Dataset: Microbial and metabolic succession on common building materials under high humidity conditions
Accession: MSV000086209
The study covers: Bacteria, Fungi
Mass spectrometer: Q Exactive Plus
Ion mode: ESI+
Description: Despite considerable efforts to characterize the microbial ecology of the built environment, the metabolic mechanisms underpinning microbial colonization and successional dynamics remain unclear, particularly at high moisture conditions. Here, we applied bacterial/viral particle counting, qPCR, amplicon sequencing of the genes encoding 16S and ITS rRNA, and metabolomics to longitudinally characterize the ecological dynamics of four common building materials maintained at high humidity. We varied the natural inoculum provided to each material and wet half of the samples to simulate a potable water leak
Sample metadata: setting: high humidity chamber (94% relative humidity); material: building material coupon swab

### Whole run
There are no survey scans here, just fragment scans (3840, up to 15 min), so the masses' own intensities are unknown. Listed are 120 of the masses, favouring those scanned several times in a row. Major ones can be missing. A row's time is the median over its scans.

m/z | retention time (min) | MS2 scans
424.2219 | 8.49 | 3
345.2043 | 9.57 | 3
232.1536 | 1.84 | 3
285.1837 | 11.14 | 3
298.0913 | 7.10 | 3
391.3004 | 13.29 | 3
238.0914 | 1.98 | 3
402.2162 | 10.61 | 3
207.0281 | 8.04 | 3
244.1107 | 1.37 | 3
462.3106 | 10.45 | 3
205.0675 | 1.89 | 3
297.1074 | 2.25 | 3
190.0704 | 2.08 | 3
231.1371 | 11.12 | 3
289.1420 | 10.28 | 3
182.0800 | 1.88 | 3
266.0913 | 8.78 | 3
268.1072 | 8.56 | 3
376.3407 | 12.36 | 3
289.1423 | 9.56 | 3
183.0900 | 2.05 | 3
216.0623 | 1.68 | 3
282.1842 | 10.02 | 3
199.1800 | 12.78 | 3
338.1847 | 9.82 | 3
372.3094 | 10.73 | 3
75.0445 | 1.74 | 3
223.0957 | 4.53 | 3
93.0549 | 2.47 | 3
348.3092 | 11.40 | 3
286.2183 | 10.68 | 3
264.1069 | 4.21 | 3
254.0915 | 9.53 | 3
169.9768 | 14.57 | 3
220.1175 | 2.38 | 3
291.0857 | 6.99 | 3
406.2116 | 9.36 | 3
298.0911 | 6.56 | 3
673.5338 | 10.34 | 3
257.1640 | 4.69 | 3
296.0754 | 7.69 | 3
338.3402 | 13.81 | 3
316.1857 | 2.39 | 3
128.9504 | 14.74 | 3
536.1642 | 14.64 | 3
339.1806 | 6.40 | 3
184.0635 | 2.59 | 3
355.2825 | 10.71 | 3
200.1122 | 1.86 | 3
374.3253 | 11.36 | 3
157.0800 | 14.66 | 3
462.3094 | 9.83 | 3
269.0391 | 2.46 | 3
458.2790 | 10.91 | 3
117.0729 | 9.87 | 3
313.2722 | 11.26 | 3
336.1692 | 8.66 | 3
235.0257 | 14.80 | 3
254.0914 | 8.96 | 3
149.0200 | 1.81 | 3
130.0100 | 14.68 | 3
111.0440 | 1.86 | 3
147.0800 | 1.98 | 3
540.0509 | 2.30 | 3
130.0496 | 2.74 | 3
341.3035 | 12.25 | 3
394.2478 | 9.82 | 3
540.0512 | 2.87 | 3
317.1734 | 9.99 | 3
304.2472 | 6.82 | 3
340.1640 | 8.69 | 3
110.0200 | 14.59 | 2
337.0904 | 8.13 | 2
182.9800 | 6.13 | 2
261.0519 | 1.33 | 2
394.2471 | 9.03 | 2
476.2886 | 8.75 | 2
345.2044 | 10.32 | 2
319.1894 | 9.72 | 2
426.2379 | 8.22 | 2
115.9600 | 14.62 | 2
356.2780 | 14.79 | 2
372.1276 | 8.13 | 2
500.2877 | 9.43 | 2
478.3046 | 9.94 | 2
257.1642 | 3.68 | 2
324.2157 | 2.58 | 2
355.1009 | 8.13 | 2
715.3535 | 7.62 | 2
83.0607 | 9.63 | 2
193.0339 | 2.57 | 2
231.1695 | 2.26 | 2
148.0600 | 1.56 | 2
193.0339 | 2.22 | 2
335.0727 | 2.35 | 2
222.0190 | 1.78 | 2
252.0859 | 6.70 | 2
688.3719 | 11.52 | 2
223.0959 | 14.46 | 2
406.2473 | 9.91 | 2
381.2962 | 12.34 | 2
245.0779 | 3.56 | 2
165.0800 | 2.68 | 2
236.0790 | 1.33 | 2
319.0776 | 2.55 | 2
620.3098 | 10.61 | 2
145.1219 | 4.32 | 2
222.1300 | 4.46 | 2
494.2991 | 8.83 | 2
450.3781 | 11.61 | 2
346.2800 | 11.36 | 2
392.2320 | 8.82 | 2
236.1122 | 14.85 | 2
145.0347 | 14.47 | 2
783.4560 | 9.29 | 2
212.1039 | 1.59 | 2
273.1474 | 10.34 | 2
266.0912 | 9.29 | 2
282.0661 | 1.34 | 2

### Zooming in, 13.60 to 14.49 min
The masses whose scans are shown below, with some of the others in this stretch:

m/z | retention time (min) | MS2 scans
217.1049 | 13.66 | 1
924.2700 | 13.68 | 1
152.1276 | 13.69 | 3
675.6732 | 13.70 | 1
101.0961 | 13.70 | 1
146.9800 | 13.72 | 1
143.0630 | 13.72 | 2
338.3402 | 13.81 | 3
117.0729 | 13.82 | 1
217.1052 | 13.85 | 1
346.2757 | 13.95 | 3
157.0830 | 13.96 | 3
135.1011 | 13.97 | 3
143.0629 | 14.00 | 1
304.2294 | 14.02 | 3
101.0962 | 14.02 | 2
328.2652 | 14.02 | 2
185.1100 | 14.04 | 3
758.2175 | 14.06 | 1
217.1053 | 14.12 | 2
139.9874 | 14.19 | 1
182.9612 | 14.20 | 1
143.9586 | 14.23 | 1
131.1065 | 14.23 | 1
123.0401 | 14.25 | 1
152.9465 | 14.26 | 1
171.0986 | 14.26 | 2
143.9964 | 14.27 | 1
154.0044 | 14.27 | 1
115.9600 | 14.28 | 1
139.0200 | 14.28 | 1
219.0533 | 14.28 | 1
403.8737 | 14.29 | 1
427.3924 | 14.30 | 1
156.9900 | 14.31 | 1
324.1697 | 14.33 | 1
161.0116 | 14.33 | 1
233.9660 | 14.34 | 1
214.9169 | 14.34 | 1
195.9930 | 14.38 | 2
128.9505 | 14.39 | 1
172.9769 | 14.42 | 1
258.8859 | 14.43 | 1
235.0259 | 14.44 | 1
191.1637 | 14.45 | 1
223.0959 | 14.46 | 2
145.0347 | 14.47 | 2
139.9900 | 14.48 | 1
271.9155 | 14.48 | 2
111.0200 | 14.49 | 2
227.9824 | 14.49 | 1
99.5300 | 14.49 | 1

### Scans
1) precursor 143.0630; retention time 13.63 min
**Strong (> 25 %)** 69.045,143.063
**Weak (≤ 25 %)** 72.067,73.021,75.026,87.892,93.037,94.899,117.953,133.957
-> Ion C6H11N2S+, likely [M+H]+ of C6H10N2S; structure open. This scan alone may not settle the call.

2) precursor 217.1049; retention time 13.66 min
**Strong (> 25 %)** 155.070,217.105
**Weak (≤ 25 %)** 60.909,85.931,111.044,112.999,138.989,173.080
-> Ion formula C9H14N4NaO+; adduct and structure open. This scan alone may not settle the call.

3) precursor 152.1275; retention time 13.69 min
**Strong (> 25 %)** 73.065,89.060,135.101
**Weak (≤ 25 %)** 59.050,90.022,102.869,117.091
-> Likely 2-(2-Ethoxyethoxy)ethanol, CCOCCOCCO (C6H14O3, [M+NH4]+). Class: Organooxygen compounds.
Chance of each structure for C6H14O3 [M+NH4]+: 2-(2-Ethoxyethoxy)ethanol, CCOCCOCCO: 81%; none of these: 19%

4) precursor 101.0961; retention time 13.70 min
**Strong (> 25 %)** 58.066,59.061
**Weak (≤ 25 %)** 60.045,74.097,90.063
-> Tentative composition C6H13O+. This scan alone may not settle the call. Much of the strong signal is not assigned to this ion.

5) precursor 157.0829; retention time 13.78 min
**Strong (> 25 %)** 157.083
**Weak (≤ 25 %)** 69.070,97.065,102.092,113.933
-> Ion formula C6H14NaO3+; adduct and structure open. This ion alone may not settle the call.

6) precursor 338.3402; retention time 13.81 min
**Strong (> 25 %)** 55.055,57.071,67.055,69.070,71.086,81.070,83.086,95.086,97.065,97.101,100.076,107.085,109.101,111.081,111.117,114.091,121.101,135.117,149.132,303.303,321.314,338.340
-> Ion C22H44NO+, likely [M+H]+ of C22H43NO; structure open. Class: Fatty Acyls.

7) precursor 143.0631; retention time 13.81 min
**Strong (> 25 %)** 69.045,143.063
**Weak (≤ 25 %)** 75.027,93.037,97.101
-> Ion C6H11N2S+, likely [M+H]+ of C6H10N2S; structure open. This scan alone may not settle the call.
Chance of each structure for C6H10N2S [M+H]+: 3-imidazol-1-ylpropane-1-thiol, SCCCn1ccnc1: 43%; 1-imidazol-1-ylpropane-2-thiol, CC(S)Cn1ccnc1: 3%; none of these: 54%

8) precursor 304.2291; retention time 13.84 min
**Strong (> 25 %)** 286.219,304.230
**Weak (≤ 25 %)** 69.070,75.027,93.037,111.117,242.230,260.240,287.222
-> Candidate ion formulas, none certain: C16H34NO2S+ 0.62. Top candidate: [M+H]+ of C16H33NO2S. Mass differences fit H2O to 286.219. Small ions: 111.117 C8H15+, 69.070 C5H9+.

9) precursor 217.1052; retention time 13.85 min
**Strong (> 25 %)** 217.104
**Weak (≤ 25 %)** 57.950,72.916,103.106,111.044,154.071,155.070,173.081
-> Small ions: 155.070 C8H11O3+.

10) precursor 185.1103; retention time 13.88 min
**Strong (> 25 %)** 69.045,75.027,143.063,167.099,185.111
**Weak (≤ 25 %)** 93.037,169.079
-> Mass differences fit H2O to 167.099, C3H6 to 143.063. Small ions: 69.045 C3H5N2+.

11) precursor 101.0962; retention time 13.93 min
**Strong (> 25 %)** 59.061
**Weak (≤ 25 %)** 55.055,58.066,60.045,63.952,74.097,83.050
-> Tentative composition C6H13O+. This scan alone may not settle the call. Much of the strong signal is not assigned to this ion.

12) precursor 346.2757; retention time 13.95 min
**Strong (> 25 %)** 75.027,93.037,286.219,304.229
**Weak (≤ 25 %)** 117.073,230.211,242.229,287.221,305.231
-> Candidate ion formulas, none certain: C19H40NO2S+ 0.13. Mass differences fit C3H6 to 304.229.

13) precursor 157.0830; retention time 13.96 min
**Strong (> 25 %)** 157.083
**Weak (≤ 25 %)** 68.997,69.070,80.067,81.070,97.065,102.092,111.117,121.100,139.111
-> Tentative composition C6H14NaO3+.

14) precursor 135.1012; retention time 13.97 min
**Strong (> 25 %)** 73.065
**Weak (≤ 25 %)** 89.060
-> Likely 2-(2-Ethoxyethoxy)ethanol, CCOCCOCCO (C6H14O3, [M+H]+). Class: Organooxygen compounds.
Chance of each structure for C6H14O3 [M+H]+: 2-(2-Ethoxyethoxy)ethanol, CCOCCOCCO: 80%; none of these: 20%

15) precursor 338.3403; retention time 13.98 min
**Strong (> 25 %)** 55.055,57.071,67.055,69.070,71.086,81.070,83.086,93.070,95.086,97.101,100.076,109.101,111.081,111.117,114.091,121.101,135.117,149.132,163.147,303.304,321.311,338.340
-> Ion C22H44NO+, likely [M+H]+ of C22H43NO; structure open. Class: Fatty Acyls.

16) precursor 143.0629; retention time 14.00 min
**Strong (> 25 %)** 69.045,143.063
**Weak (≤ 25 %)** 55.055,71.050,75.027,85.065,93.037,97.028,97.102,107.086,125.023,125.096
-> Ion C6H11N2S+, likely [M+H]+ of C6H10N2S; structure open. This scan alone may not settle the call.
Chance of each structure for C6H10N2S [M+H]+: 3-imidazol-1-ylpropane-1-thiol, SCCCn1ccnc1: 39%; none of these: 61%

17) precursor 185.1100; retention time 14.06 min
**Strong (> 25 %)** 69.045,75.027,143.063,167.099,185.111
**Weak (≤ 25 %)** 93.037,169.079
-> Mass differences fit H2O to 167.099, C3H6 to 143.063. Small ions: 69.045 C3H5N2+.

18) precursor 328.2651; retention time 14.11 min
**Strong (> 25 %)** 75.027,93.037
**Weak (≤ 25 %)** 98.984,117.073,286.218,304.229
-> Candidate ion formulas, none certain: C19H38NOS+ 0.09.

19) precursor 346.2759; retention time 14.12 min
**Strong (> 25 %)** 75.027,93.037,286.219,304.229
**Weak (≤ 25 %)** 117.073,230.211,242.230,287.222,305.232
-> Candidate ion formulas, none certain: C19H40NO2S+ 0.21. Mass differences fit C3H6 to 304.229.

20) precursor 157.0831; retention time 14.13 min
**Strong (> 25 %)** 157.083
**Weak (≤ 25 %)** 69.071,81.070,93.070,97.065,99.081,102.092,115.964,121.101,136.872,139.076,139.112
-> Tentative composition C6H14NaO3+.

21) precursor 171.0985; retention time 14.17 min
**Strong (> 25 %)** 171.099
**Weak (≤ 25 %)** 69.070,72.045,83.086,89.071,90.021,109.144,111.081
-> Ion formula C7H16NaO3+; adduct and structure open. This ion alone may not settle the call.

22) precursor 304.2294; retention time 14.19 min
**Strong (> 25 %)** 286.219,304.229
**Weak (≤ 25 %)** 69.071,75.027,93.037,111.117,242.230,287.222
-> Candidate ion formulas, none certain: C16H34NO2S+ 0.57. Top candidate: [M+H]+ of C16H33NO2S. Mass differences fit H2O to 286.219. Small ions: 111.117 C8H15+, 69.071 C5H9+.

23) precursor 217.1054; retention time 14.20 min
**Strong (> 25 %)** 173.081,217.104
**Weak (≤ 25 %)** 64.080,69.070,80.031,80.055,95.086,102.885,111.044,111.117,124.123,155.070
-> Candidate ion formulas, none certain: C10H17O5+ 0.38. Small ions: 111.117 C8H15+, 111.044 C6H7O2+, 95.086 C7H11+.

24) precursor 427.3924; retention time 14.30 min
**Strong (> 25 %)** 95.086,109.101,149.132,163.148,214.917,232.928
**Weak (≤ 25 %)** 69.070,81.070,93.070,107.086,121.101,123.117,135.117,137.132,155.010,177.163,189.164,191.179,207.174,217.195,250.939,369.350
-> Ion C30H51O+, likely [M+H]+ of C30H50O; structure open.
Chance of each structure for C30H50O [M+H]+: 3-Epilupeol, C=C(C)C1CCC2(C)CCC3(C)C(CCC4C5(C)CCC(O)C(C)(C)C5CCC43C)C12: 17%; Friedelin, CC1C(=O)CCC2C1(C)CCC1C2(C)CCC2(C)C3CC(C)(C)CCC3(C)CCC12C: 15%; hopenol B, C=C(C)C1CCC2(C)C1CCC1(C)C2CCC2C3(C)CCC(O)C(C)(C)C3CCC21C: 9%; beta-amyrin, CC1(C)CCC2(C)CCC3(C)C(=CCC4C5(C)CCC(O)C(C)(C)C5CCC43C)C2C1: 6%; none of these: 53%

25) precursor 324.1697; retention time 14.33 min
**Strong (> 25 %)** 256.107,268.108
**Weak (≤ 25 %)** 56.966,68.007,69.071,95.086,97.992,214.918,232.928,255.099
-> Likely neoechinulin A, C=CC(C)(C)c1[nH]c2ccccc2c1C=C1NC(=O)C(C)NC1=O (C19H21N3O2, [M+H]+). Class: Carboxylic acids and derivatives.
Chance of each structure for C19H21N3O2 [M+H]+: neoechinulin A, C=CC(C)(C)c1[nH]c2ccccc2c1C=C1NC(=O)C(C)NC1=O: 86%; none of these: 14%

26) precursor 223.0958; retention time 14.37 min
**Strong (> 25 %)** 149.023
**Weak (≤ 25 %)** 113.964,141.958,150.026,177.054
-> Best structure, with high confidence: Diethyl phthalate, CCOC(=O)c1ccccc1C(=O)OCC (C12H14O4, [M+H]+). Class: Benzene and substituted derivatives.
Chance of each structure for C12H14O4 [M+H]+: Diethyl phthalate, CCOC(=O)c1ccccc1C(=O)OCC: 95%; none of these: 5%

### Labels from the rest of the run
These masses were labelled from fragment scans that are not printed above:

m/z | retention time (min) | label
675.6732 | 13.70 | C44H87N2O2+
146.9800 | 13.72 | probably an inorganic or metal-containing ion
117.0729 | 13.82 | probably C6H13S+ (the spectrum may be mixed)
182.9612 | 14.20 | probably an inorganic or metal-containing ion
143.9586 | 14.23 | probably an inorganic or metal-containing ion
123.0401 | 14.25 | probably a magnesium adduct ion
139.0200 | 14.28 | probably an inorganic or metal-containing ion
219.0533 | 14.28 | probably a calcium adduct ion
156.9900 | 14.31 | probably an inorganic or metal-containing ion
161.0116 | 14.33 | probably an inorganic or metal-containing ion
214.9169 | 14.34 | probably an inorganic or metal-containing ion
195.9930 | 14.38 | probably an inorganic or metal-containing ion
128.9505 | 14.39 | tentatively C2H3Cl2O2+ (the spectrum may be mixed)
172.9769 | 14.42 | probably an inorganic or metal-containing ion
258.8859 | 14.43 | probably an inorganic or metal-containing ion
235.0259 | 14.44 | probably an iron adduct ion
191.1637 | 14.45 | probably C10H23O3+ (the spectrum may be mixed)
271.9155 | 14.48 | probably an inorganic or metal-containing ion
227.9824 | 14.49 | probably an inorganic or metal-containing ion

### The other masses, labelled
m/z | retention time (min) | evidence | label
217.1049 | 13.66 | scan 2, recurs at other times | probably C9H14N4NaO+ (perhaps background, or a peak's tail)
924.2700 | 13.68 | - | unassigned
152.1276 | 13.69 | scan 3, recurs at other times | likely 2-(2-Ethoxyethoxy)ethanol, C6H14O3 [M+NH4]+, usually a lab contaminant (perhaps background, or a peak's tail)
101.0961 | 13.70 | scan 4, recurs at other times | tentatively C6H13O+ (the spectrum may be mixed) (perhaps background, or a peak's tail)
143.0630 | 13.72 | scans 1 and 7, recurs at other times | probably C6H10N2S [M+H]+ (perhaps background, or a peak's tail)
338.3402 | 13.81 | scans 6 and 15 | probably C22H43NO [M+H]+
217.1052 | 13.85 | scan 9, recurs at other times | unassigned (perhaps background, or a peak's tail)
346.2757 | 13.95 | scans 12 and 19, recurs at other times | unassigned (perhaps background, or a peak's tail)
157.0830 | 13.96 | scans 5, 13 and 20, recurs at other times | probably C6H14NaO3+ (perhaps background, or a peak's tail)
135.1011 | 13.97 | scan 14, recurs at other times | likely 2-(2-Ethoxyethoxy)ethanol, C6H14O3 [M+H]+, usually a lab contaminant (perhaps background, or a peak's tail)
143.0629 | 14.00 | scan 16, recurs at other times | probably C6H10N2S [M+H]+ (perhaps background, or a peak's tail)
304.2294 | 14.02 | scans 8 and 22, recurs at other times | unassigned (perhaps background, or a peak's tail)
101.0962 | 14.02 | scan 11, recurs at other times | tentatively C6H13O+ (the spectrum may be mixed) (perhaps background, or a peak's tail)
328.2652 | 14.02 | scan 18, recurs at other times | unassigned (perhaps background, or a peak's tail)
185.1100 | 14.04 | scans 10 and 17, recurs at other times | unassigned (perhaps background, or a peak's tail)
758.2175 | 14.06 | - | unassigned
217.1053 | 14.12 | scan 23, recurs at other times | unassigned (perhaps background, or a peak's tail)
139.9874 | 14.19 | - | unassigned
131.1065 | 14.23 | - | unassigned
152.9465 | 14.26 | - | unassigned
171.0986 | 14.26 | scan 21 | probably C7H16NaO3+
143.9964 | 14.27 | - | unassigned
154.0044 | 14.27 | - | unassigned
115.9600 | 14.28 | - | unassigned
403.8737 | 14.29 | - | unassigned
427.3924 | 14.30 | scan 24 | probably C30H50O [M+H]+
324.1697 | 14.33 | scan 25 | likely neoechinulin A, C19H21N3O2 [M+H]+
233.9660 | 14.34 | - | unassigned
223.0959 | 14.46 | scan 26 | Diethyl phthalate, C12H14O4 [M+H]+, usually a lab contaminant
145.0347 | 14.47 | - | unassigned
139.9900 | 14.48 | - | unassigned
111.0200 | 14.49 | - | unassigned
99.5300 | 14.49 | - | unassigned